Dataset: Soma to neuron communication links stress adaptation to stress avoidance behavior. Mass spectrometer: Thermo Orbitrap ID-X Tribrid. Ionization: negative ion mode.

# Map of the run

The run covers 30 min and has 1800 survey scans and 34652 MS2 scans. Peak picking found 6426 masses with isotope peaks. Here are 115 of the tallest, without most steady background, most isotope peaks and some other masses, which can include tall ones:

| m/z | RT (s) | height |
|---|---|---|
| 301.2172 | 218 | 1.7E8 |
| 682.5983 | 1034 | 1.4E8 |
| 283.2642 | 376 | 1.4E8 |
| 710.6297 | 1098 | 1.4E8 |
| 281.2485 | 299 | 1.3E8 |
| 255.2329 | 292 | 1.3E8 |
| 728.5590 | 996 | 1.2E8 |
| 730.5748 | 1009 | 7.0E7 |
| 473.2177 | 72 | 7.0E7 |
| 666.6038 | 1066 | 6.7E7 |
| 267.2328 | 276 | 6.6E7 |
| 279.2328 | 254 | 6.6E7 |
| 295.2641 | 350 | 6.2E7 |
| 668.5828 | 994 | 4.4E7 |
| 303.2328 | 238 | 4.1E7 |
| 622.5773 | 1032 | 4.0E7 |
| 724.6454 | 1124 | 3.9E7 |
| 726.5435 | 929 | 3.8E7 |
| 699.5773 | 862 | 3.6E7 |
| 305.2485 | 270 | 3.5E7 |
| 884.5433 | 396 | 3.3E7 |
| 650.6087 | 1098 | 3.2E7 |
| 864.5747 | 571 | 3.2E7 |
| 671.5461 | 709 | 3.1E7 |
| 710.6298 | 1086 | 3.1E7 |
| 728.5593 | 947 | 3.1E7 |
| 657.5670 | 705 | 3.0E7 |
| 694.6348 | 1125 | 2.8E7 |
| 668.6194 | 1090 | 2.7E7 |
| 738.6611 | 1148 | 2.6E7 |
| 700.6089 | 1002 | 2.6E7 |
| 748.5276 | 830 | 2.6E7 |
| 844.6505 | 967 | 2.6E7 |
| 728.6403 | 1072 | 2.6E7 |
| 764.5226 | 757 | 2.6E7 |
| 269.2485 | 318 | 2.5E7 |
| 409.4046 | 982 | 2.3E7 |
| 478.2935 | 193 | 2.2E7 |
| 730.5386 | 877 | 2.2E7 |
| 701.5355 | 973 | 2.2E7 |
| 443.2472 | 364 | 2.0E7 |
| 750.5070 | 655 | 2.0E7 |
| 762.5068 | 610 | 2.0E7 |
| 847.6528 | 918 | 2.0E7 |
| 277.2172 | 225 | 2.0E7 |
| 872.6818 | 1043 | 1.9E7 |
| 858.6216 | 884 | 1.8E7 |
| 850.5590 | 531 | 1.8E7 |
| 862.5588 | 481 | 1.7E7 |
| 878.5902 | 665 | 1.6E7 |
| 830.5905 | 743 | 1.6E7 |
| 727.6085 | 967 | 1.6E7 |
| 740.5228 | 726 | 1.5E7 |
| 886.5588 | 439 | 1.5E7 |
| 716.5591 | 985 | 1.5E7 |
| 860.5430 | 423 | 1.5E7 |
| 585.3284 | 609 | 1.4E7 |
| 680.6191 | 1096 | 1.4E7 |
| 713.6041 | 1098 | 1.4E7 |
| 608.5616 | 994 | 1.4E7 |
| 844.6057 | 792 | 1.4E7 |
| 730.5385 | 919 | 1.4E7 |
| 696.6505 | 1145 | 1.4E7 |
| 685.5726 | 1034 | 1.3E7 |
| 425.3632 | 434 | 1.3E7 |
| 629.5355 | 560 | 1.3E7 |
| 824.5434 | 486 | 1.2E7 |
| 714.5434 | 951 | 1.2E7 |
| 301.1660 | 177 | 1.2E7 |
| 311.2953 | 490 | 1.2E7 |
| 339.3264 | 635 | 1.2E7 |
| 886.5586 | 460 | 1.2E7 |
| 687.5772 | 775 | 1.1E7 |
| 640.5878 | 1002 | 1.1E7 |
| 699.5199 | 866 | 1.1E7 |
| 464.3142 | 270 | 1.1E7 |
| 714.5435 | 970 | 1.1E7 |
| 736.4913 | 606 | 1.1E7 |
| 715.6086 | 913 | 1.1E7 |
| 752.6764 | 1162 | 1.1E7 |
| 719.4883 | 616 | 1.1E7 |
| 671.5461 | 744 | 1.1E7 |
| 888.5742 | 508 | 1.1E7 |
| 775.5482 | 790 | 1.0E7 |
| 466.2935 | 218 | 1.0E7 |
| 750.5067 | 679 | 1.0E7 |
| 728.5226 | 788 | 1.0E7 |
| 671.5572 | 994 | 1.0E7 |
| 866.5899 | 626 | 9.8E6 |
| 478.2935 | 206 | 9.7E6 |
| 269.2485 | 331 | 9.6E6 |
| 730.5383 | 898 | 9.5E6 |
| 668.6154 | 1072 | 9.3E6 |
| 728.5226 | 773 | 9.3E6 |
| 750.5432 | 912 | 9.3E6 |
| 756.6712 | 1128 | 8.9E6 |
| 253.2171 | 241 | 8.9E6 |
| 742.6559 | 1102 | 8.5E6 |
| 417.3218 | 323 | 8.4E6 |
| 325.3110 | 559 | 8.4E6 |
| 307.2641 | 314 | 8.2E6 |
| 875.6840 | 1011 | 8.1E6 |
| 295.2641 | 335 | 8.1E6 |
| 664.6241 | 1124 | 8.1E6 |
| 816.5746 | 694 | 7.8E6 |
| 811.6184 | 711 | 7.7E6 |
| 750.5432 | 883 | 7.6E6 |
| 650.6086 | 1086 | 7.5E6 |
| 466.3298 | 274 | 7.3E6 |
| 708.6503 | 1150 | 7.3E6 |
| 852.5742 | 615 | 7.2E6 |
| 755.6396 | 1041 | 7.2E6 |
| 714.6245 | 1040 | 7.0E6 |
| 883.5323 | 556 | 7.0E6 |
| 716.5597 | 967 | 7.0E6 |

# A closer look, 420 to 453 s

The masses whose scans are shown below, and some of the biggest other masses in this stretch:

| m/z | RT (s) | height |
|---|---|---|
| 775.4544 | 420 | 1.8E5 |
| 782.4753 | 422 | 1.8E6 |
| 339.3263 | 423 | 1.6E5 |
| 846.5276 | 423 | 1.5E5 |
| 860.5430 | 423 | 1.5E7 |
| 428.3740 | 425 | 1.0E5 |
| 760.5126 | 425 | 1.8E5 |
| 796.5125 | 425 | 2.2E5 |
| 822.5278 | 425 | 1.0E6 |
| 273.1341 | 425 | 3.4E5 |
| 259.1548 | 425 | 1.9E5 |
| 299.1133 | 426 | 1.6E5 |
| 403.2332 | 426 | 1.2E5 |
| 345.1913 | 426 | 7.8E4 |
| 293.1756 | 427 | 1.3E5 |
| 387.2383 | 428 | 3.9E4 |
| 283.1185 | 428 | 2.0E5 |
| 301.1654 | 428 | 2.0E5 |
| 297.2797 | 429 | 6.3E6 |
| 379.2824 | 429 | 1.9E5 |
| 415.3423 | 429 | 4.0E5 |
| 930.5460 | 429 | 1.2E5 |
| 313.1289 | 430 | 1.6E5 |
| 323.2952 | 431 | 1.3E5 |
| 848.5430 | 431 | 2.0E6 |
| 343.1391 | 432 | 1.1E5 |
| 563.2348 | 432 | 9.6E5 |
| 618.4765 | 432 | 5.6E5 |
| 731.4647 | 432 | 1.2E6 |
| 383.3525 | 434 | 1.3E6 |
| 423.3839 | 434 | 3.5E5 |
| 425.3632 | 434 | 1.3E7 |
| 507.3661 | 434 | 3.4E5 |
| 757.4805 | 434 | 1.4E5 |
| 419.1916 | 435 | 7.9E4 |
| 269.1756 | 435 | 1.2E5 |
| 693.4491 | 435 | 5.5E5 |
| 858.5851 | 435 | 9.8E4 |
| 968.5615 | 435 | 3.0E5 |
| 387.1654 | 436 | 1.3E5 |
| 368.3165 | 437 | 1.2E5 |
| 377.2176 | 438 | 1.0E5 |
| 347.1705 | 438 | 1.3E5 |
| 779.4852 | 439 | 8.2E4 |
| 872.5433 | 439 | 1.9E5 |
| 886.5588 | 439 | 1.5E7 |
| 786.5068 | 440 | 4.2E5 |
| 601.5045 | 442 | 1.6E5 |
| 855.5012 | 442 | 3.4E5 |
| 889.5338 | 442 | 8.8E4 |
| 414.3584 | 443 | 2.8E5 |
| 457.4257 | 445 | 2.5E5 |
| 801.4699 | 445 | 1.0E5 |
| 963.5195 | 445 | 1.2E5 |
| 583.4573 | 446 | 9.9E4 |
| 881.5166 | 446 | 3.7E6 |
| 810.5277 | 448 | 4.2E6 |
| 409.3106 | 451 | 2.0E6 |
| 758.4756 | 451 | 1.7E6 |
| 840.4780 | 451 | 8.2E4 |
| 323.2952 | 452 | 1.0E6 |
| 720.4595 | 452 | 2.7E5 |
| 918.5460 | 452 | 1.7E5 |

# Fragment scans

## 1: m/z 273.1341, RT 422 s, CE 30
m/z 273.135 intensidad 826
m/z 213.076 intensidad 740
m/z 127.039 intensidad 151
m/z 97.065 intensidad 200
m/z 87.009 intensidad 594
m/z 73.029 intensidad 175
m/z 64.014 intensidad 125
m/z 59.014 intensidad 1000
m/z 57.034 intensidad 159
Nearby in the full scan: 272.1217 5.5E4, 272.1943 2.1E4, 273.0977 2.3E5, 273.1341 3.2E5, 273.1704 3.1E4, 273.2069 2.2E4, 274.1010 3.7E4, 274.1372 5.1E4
Composition C13H21O6-; not identified further. Confidence 1.00.
Peaks: 57.034: C3H5O-; 59.014: C2H3O2-; 73.029: C3H5O2-; 87.009: C3H3O3- (loss of C10H18O3); 97.065: C6H9O- (loss of C7H12O5); 127.039: C6H7O3- (loss of C7H14O3); 273.135: C13H21O6- precursor

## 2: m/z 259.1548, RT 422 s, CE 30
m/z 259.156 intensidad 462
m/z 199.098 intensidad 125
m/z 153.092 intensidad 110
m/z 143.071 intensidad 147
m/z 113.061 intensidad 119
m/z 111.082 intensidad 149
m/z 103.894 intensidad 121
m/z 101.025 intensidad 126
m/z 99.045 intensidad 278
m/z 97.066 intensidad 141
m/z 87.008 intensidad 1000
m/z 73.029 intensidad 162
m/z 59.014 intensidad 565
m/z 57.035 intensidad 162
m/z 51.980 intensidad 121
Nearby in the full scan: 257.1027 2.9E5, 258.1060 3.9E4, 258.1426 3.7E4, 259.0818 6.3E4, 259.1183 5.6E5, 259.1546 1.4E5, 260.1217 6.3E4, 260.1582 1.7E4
Composition C13H23O5-; not identified further. Confidence 1.00.
Peaks: 57.035: C3H5O-; 59.014: C2H3O2-; 73.029: C3H5O2- (loss of C10H18O3); 87.008: C3H3O3- (loss of C10H20O2); 97.066: C6H9O- (loss of C7H14O4); 99.045: C5H7O2- (loss of C8H16O3); 101.025: C4H5O3- (loss of C9H18O2); 111.082: C7H11O- (loss of C6H12O4); 113.061: C6H9O2- (loss of C7H14O3); 143.071: C7H11O3- (loss of C6H12O2); 153.092: C9H13O2- (loss of C4H10O3); 199.098: C10H15O4- (loss of C3H8O); 259.156: C13H23O5- precursor

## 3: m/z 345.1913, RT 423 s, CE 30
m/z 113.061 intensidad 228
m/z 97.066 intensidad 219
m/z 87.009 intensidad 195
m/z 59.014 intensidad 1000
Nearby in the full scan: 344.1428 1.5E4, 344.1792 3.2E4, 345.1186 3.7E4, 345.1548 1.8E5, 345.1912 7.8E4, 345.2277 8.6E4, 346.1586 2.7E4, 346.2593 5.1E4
Composition C17H29O7-; not identified further. Confidence 0.97.
Peaks: 59.014: C2H3O2-; 87.009: C3H3O3-; 97.066: C6H9O-; 113.061: C6H9O2-

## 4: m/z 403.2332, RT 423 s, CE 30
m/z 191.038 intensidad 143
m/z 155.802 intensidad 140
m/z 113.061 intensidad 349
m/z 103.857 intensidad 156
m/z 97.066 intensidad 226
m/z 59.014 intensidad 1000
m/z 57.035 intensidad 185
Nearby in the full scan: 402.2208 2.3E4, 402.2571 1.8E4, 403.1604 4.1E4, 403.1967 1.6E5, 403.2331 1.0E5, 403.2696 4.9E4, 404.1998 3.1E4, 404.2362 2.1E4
Composition C20H35O8-; not identified further. Confidence 0.98.
Peaks: 57.035: C3H5O-; 59.014: C2H3O2-; 97.066: C6H9O-; 113.061: C6H9O2-

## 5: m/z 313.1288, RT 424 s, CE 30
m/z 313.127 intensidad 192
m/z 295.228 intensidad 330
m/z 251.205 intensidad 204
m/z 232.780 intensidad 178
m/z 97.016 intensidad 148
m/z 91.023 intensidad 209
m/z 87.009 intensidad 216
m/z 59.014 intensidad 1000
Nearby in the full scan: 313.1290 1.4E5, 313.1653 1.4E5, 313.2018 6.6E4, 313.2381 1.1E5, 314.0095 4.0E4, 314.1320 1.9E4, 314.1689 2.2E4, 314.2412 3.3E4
Composition C15H21O7-; not identified further. Another ion of the same compound would help confirm this. Confidence 0.95.
Peaks: 59.014: C2H3O2-; 87.009: C3H3O3-; 313.127: C15H21O7- precursor

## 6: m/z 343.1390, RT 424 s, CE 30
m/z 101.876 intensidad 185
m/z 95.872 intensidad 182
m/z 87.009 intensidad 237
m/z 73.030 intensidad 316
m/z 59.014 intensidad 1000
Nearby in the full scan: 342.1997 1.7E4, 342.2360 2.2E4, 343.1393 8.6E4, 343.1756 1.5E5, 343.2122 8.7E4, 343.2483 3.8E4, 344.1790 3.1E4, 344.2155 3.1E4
Composition C16H23O8-; not identified further. Confidence 0.94.
Peaks: 59.014: C2H3O2-; 73.030: C3H5O2-; 87.009: C3H3O3-

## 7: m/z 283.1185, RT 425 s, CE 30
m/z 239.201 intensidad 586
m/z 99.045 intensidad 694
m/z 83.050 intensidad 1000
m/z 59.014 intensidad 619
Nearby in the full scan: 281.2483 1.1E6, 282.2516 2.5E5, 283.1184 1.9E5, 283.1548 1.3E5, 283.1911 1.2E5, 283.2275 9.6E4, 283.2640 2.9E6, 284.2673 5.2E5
Composition C14H19O6-; not identified further. Confidence 0.98.
Peaks: 59.014: C2H3O2-; 83.050: C5H7O-; 99.045: C5H7O2- (loss of C9H12O4)

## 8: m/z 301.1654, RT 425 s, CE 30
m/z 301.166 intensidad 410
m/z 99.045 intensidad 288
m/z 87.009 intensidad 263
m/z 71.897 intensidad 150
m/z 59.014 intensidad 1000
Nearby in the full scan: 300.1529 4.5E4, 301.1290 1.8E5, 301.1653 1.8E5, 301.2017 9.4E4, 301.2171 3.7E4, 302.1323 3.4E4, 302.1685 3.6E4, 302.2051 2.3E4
Composition C15H25O6-; not identified further. Confidence 0.99.
Peaks: 59.014: C2H3O2-; 87.009: C3H3O3-; 99.045: C5H7O2-; 301.166: C15H25O6- precursor

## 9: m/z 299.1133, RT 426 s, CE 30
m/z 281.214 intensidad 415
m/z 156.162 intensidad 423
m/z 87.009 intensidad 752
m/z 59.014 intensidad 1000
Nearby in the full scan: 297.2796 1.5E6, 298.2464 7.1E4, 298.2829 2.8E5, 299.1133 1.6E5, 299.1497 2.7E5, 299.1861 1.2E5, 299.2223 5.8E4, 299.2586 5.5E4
Composition C14H19O7-; not identified further. Confidence 0.93.
Peaks: 59.014: C2H3O2-; 87.009: C3H3O3-

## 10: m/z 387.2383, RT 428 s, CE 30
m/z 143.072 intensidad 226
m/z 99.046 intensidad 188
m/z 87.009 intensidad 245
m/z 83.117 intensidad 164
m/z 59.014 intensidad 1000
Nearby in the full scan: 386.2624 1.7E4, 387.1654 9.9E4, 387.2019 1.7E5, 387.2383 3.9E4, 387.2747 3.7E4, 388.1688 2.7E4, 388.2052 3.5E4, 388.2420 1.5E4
Best ion formula, uncertain: C20H35O7-. Another ion of the same compound would help confirm this. Confidence 0.80. The spectrum may be mixed.
Peaks: 59.014: C2H3O2-; 87.009: C3H3O3-; 99.046: C5H7O2-; 143.072: C7H11O3-

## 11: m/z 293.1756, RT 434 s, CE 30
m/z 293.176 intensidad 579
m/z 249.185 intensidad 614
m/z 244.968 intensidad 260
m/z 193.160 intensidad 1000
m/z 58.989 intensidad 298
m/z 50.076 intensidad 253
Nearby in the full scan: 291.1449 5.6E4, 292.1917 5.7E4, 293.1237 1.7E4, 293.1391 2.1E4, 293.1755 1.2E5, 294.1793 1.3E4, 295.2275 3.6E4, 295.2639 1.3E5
Composition C17H25O4-; not identified further. Confidence 0.91.
Peaks: 193.160: C13H21O- (loss of C4H4O3); 249.185: C16H25O2- (loss of CO2); 293.176: C17H25O4- precursor
Candidates for C17H26O4 [M-H]-, with the chance of each: CC(C(=O)O)C(=O)OC1(C(C)C)C2CC3CC(C2)CC1C3 0.09; CC(C(=O)O)C(=O)OC1(C(C)C)CC2CC1C1CCCC21 0.03; something else 0.88

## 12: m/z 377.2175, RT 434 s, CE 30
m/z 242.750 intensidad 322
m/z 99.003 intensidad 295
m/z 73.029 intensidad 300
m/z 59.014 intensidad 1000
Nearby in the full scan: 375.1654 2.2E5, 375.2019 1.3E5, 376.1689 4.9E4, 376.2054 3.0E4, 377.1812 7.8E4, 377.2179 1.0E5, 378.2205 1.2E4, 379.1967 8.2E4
Composition C18H33O8-; not identified further. Confidence 0.94.
Peaks: 59.014: C2H3O2-; 73.029: C3H5O2-

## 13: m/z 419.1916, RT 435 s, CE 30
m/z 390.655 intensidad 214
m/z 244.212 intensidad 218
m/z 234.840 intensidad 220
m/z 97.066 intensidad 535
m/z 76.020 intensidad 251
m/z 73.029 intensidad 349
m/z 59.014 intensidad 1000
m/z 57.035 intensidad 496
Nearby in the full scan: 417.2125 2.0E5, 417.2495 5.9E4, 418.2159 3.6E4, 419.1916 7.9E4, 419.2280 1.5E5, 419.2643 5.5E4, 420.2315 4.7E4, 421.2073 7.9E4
Composition C19H31O10-; not identified further. Confidence 0.98.
Peaks: 57.035: C3H5O-; 59.014: C2H3O2-; 73.029: C3H5O2-; 97.066: C6H9O-

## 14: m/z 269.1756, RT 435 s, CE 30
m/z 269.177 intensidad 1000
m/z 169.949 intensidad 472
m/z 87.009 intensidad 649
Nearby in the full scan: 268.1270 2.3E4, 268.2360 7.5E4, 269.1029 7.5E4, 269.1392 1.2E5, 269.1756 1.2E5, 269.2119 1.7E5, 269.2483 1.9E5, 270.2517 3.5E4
Composition C15H25O4-; not identified further. Another ion of the same compound would help confirm this. Confidence 0.93.
Peaks: 87.009: C3H3O3- (loss of C12H22O); 269.177: C15H25O4- precursor

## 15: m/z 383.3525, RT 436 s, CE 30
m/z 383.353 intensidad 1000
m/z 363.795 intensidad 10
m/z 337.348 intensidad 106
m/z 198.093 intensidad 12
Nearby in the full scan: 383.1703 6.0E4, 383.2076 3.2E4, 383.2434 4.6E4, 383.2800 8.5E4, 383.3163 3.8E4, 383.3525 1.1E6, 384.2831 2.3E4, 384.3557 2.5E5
Composition C24H47O3-; not identified further. Confidence 0.99. Likely class: Fatty Acyls.
Peaks: 337.348: C23H45O- (loss of CH2O2); 383.353: C24H47O3- precursor

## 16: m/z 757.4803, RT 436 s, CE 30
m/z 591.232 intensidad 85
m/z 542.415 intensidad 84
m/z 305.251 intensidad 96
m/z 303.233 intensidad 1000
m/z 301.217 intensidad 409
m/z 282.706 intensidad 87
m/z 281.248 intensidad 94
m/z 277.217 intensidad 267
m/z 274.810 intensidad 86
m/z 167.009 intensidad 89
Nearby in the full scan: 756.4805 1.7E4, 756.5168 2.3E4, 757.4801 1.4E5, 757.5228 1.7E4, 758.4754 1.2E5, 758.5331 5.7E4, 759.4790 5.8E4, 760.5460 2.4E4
Best ion formula, uncertain: C44H70O8P-. Another ion of the same compound would help confirm this. Confidence 0.63.
Peaks: 277.217: C18H29O2-; 281.248: C18H33O2-; 301.217: C20H29O2-; 303.233: C20H31O2-

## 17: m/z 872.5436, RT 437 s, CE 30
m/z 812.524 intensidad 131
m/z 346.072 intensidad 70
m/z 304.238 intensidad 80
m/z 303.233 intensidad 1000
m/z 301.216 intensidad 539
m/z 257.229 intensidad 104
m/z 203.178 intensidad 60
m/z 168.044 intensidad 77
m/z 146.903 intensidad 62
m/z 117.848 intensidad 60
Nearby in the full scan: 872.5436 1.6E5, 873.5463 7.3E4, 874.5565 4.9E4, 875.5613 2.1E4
PC 20:4_20:5, C48H78NO8P, [M+HCOO]-; phosphatidylcholine by its class-specific fragments.
Peaks: 168.044: C4H11NO4P-; 301.216: C20H29O2-; 303.233: C20H31O2-; 346.072: C20H12NO5-; 812.524: C47H75NO8P- (loss of C2H4O2)

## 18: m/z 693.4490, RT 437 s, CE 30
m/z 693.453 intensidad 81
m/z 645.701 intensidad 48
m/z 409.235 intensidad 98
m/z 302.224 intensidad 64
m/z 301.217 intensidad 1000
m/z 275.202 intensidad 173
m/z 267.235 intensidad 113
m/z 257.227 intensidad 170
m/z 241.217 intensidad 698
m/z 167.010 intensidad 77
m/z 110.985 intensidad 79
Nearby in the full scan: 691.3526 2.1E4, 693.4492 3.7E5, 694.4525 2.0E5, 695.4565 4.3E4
Level 3: C39H67O8P | [M-H]- | *OCC(COP(=O)(O)OC)O* with * = 2 chains, 35:5 in total or isomer.
Peaks: 241.217: C15H29O2-; 257.227: C19H29-; 301.217: C20H29O2-; 409.235: C19H38O7P-; 693.453: C39H66O8P- precursor

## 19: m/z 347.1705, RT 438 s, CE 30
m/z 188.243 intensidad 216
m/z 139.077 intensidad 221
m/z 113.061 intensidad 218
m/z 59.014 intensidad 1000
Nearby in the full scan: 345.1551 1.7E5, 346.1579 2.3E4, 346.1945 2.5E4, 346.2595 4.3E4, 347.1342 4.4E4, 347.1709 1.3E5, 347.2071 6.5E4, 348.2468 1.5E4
Composition C16H27O8-; not identified further. Confidence 0.99.
Peaks: 59.014: C2H3O2-; 113.061: C6H9O2-; 139.077: C8H11O2-

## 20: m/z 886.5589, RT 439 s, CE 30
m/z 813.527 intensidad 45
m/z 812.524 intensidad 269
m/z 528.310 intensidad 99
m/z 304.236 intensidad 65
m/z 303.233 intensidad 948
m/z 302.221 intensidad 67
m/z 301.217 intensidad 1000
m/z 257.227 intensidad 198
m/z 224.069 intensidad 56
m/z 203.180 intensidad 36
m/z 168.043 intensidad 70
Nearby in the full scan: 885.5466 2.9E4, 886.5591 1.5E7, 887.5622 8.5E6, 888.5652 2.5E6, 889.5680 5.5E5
The fragments point to phosphatidylcholine: PC 20:4_20:5, C48H78NO8P, [M+CH3COO]-.
Peaks: 168.043: C4H11NO4P-; 224.069: C7H15NO5P-; 257.227: C19H29-; 301.217: C20H29O2-; 303.233: C20H31O2-; 528.310: C27H47NO7P-; 812.524: C47H75NO8P- (loss of C3H6O2)

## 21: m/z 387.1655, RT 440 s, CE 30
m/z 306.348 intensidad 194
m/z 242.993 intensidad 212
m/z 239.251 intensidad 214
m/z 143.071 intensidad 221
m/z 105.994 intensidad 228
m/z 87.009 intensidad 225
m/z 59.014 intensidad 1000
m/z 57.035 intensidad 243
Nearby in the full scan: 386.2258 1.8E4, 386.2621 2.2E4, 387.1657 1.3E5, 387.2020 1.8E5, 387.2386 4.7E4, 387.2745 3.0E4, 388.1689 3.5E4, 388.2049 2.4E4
Composition C18H27O9-; not identified further. Confidence 0.99.
Peaks: 57.035: C3H5O-; 59.014: C2H3O2-; 87.009: C3H3O3-; 143.071: C7H11O3-

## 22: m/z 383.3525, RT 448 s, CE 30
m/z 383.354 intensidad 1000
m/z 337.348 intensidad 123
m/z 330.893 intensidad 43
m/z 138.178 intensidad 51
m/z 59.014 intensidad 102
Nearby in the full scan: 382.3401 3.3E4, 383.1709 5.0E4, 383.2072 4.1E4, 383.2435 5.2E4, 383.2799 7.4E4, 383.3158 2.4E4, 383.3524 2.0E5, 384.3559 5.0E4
Composition C24H47O3-; not identified further. Confidence 0.96.
Peaks: 59.014: C2H3O2-; 337.348: C23H45O- (loss of CH2O2); 383.354: C24H47O3- precursor

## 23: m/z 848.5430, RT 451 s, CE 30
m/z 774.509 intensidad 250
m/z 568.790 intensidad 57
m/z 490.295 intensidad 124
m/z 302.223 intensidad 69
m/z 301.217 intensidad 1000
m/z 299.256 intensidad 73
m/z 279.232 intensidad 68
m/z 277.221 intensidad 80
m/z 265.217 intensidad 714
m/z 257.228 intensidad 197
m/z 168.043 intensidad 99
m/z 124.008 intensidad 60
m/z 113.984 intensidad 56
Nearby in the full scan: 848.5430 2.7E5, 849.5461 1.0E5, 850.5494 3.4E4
[M+CH3COO]- of PC 17:2_20:5, C45H76NO8P (rule-based lipid annotation). Chain lengths come from the fragments; sn-positions and double-bond positions are open.
Peaks: 113.984: C3NO4-; 168.043: C4H11NO4P-; 257.228: C19H29-; 265.217: C17H29O2-; 301.217: C20H29O2-; 774.509: C44H73NO8P- (loss of C3H6O2)

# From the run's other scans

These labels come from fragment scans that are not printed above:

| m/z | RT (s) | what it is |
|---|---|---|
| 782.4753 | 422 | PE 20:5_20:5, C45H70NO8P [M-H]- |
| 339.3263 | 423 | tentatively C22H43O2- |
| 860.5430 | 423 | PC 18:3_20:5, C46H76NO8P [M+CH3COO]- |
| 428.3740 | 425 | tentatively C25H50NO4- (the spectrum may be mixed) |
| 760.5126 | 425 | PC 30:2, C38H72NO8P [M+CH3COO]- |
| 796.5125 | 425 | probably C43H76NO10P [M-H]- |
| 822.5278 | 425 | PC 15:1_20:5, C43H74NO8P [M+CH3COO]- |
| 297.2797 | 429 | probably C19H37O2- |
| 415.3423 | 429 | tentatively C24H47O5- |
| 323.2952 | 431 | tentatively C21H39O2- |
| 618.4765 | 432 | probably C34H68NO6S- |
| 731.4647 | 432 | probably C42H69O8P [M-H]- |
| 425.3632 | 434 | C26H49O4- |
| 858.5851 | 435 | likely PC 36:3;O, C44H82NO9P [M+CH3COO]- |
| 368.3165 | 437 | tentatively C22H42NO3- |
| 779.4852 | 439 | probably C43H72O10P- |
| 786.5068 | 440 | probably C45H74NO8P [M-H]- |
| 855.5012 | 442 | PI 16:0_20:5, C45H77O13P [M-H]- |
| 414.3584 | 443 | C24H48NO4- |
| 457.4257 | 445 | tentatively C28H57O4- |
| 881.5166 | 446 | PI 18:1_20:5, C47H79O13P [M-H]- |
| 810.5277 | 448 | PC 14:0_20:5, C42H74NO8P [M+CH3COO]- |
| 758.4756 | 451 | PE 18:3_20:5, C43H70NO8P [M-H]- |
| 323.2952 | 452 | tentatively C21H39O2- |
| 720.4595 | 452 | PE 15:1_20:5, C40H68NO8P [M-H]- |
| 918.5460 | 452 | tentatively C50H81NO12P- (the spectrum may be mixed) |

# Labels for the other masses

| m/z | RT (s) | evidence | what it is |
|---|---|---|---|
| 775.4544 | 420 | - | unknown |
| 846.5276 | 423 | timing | probably [M+HCOO]- of the molecule that gives 860.5430 (PC 18:3_20:5) |
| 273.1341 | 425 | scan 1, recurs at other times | C13H21O6- (perhaps background, or a peak's tail) |
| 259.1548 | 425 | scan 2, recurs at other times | C13H23O5- (perhaps background, or a peak's tail) |
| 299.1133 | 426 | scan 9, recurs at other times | C14H19O7- (perhaps background, or a peak's tail) |
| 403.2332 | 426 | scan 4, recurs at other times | C20H35O8- (perhaps background, or a peak's tail) |
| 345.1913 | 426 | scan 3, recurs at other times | C17H29O7- (perhaps background, or a peak's tail) |
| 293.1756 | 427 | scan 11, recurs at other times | C17H25O4- (perhaps background, or a peak's tail) |
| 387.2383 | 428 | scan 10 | tentatively C20H35O7- (the spectrum may be mixed) |
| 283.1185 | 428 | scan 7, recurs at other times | C14H19O6- (perhaps background, or a peak's tail) |
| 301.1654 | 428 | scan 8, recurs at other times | C15H25O6- (perhaps background, or a peak's tail) |
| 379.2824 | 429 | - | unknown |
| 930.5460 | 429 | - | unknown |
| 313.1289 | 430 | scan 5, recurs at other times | probably C15H21O7- (perhaps background, or a peak's tail) |
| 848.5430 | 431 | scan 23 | PC 17:2_20:5, C45H76NO8P [M+CH3COO]- |
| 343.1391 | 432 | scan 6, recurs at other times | C16H23O8- (perhaps background, or a peak's tail) |
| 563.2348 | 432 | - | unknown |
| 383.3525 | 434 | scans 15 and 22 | C24H47O3- |
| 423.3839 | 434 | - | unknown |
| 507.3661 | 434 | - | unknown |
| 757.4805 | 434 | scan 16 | tentatively C44H70O8P- |
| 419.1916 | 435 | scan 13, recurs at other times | C19H31O10- (perhaps background, or a peak's tail) |
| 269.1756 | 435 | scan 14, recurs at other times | probably C15H25O4- (perhaps background, or a peak's tail) |
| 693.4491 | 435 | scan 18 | probably C39H67O8P [M-H]- |
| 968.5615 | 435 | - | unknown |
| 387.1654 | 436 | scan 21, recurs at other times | C18H27O9- (perhaps background, or a peak's tail) |
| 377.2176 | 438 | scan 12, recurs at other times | C18H33O8- (perhaps background, or a peak's tail) |
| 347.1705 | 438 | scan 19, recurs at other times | C16H27O8- (perhaps background, or a peak's tail) |
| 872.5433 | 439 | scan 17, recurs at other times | PC 20:4_20:5, C48H78NO8P [M+HCOO]- (perhaps background, or a peak's tail) |
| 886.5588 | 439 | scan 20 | PC 20:4_20:5, C48H78NO8P [M+CH3COO]- |
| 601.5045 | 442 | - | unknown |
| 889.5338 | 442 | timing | probably [M+NO3]- of the molecule that gives 886.5588 (PC 20:4_20:5) |
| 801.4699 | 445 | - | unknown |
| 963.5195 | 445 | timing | probably [M-H+CH3COONa]- of the molecule that gives 881.5166 (PI 18:1_20:5) |
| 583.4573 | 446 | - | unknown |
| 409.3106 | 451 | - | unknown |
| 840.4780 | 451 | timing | probably [M-H+CH3COONa]- of the molecule that gives 758.4756 (PE 18:3_20:5) |

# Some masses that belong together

- At 423 s, 2 masses probably come from one molecule, PC 18:3_20:5 (C46H76NO8P): 860.5430 [M+CH3COO]- and 846.5276 [M+HCOO]-.
- At 439 s, 2 masses probably come from one molecule, PC 20:4_20:5 (C48H78NO8P): 886.5588 [M+CH3COO]- and 889.5338 [M+NO3]-.
- At 446 s, 2 masses probably come from one molecule, PI 18:1_20:5 (C47H79O13P): 881.5166 [M-H]- and 963.5195 [M-H+CH3COONa]-.
- At 451 s, 2 masses probably come from one molecule, PE 18:3_20:5 (C43H70NO8P): 758.4756 [M-H]- and 840.4780 [M-H+CH3COONa]-.